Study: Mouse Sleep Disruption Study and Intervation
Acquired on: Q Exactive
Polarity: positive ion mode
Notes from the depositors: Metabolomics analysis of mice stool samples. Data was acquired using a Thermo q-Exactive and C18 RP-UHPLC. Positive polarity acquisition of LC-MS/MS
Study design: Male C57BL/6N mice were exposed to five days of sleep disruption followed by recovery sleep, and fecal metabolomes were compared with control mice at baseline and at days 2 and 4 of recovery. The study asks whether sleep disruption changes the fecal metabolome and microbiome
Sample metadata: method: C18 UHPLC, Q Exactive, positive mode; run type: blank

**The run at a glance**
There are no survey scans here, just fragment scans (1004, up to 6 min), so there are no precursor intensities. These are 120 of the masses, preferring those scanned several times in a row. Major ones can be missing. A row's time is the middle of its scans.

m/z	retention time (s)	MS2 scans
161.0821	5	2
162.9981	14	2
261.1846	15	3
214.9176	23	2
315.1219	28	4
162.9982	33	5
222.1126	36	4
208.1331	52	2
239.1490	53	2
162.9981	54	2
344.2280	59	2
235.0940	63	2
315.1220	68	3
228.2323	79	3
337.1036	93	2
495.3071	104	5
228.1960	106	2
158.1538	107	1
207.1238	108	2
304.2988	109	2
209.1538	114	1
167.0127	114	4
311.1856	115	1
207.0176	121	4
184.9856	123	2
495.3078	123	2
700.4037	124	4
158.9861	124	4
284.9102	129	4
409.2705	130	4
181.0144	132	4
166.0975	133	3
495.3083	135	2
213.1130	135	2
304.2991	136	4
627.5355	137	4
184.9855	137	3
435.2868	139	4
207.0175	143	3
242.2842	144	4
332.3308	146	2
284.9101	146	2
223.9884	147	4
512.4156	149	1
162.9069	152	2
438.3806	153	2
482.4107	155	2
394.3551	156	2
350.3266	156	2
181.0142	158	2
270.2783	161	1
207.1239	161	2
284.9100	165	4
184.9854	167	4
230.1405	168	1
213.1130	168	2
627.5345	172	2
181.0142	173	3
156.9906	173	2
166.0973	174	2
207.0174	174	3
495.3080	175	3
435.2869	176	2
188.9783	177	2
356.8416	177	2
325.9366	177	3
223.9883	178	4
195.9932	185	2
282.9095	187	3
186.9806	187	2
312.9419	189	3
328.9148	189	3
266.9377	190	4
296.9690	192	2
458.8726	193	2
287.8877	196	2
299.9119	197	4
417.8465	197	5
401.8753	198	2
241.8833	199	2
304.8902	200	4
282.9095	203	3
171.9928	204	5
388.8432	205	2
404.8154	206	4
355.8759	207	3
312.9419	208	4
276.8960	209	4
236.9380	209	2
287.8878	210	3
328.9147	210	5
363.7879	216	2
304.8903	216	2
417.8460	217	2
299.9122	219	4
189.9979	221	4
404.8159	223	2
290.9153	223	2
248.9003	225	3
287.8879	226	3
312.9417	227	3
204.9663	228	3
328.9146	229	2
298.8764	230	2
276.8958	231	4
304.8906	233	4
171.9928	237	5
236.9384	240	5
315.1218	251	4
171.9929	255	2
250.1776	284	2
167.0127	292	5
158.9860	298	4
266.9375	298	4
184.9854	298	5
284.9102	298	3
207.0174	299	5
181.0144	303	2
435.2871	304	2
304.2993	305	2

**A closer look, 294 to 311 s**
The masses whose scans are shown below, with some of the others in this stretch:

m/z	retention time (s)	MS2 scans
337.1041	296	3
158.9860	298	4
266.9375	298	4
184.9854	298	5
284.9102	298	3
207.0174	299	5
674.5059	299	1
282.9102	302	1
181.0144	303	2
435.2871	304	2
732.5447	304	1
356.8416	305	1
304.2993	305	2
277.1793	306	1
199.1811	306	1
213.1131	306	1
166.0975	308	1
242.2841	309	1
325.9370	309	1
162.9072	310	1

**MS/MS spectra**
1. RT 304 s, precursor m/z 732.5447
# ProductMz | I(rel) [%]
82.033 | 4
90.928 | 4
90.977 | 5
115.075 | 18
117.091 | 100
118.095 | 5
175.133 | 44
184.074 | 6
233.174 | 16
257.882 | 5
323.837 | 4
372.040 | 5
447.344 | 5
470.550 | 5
Tentatively PPG (12), CC(O)COC(C)COC(C)COC(C)COC(C)COC(C)COC(C)COC(C)COC(C)COC(C)COC(C)COC(C)CO (C36H74O13, [M+NH4]+). Likely class: Organooxygen compounds.
Structure candidates for C36H74O13 [M+NH4]+, most likely first:
PPG (12), CC(O)COC(C)COC(C)COC(C)COC(C)COC(C)COC(C)COC(C)COC(C)COC(C)COC(C)COC(C)CO 53%
something else 47%
Annotated peaks:
233.174 C12H25O4+
175.133 C9H19O3+
117.091 C6H13O2+
115.075 C6H11O2+

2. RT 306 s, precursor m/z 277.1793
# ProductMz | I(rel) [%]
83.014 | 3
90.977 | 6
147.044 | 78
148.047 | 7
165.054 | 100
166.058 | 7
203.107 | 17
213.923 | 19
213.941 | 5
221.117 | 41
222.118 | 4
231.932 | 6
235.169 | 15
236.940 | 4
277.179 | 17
[M+H]+ of C17H24O3; a weak lead is 3,5-Di-tert-butyl-4-hydroxycinnamic acid, (E)-, CC(C)(C)c1cc(C=CC(=O)O)cc(C(C)(C)C)c1O or something close to it.
Structure candidates for C17H24O3 [M+H]+, most likely first:
3,5-Di-tert-butyl-4-hydroxycinnamic acid, (E)-, CC(C)(C)c1cc(C=CC(=O)O)cc(C(C)(C)C)c1O 49%
6,8-ditert-butyl-2-hydroxy-2,3-dihydrochromen-4-one, CC(C)(C)c1cc2c(c(C(C)(C)C)c1)OC(O)CC2=O 4%
something else 47%
Annotated peaks:
277.179 C17H25O3+ (precursor)
235.169 C15H23O2+ (loss of C2H2O)
221.117 C13H17O3+ (loss of C4H8)
203.107 C13H15O2+ (loss of C4H10O)
165.054 C9H9O3+
147.044 C9H7O2+

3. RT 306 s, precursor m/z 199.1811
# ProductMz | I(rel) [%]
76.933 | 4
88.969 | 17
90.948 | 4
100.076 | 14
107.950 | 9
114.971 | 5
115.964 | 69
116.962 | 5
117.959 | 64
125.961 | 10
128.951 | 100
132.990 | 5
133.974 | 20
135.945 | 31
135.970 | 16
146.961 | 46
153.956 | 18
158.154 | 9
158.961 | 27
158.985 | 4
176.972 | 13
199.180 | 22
Best ion formula, uncertain: C11H23N2O+. This scan alone may not settle the call. Much of the strong signal is not assigned to this ion.

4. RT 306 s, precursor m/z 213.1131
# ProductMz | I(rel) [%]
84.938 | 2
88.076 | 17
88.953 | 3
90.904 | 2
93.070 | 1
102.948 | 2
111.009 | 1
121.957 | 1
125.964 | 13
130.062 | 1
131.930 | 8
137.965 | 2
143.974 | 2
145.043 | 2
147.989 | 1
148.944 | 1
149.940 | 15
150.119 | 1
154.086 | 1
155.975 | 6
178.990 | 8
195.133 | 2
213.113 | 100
No formula scored well. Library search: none.

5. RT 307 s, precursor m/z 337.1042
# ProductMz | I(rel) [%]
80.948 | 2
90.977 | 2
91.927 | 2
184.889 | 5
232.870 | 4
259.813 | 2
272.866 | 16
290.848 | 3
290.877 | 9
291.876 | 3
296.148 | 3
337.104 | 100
Best ion formula, uncertain: C18H18NaO5+. This scan alone may not settle the call.

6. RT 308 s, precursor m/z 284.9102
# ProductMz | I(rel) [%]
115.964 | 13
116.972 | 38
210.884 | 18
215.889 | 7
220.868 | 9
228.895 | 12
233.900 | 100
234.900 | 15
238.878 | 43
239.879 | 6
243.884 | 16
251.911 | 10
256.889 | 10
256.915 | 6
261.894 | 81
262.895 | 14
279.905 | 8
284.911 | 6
Reads as inorganic or metal-containing ion.

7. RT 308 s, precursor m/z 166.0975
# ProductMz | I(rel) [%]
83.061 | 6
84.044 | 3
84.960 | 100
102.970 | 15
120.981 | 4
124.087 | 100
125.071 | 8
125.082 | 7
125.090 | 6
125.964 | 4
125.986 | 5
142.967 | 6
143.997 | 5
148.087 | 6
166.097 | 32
Best ion formula, uncertain: C8H12N3O+.

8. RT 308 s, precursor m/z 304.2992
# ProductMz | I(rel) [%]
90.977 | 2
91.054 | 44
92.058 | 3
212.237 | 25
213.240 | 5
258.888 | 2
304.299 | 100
Likely Benzododecinium, CCCCCCCCCCCC[N+](C)(C)Cc1ccccc1 or a close isomer (C21H38N, [M]+). Likely class: Benzene and substituted derivatives.
Annotated peaks:
304.299 C21H38N+ (precursor)
212.237 C14H30N+ (loss of C7H8)
91.054 C7H7+

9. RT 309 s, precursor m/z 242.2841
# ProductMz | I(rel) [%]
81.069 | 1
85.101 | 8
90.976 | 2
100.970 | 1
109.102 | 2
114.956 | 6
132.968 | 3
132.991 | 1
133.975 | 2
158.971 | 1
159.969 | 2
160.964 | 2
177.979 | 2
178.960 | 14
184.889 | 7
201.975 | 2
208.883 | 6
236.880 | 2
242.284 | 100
The ion is C16H36N+.

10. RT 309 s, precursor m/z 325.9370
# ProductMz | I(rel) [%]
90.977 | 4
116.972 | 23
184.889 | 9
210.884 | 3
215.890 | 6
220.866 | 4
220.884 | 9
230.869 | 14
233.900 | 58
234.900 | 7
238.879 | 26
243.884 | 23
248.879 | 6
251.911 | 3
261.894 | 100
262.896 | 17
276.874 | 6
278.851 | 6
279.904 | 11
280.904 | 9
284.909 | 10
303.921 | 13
Reads as inorganic or metal-containing ion.

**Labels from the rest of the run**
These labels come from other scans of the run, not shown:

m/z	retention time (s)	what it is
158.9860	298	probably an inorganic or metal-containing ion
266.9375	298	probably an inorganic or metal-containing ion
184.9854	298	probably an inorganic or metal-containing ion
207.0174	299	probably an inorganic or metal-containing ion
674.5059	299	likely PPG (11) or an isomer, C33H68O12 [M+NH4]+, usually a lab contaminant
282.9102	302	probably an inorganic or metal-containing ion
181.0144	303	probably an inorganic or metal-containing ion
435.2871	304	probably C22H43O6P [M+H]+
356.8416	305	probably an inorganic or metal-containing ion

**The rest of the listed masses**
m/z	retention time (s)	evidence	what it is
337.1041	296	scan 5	tentatively C18H18NaO5+
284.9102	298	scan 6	probably an inorganic or metal-containing ion
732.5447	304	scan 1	tentatively PPG (12), C36H74O13 [M+NH4]+, usually a lab contaminant
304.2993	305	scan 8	likely Benzododecinium or an isomer, C21H38N [M]+, usually a lab contaminant
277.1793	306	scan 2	tentatively 3,5-Di-tert-butyl-4-hydroxycinnamic acid, (E)- or an isomer, C17H24O3 [M+H]+, usually a lab contaminant
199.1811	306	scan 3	tentatively C11H23N2O+ (the spectrum may be mixed)
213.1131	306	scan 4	not assigned
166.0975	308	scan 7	tentatively C8H12N3O+
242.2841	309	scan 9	probably C16H36N+
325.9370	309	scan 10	probably an inorganic or metal-containing ion
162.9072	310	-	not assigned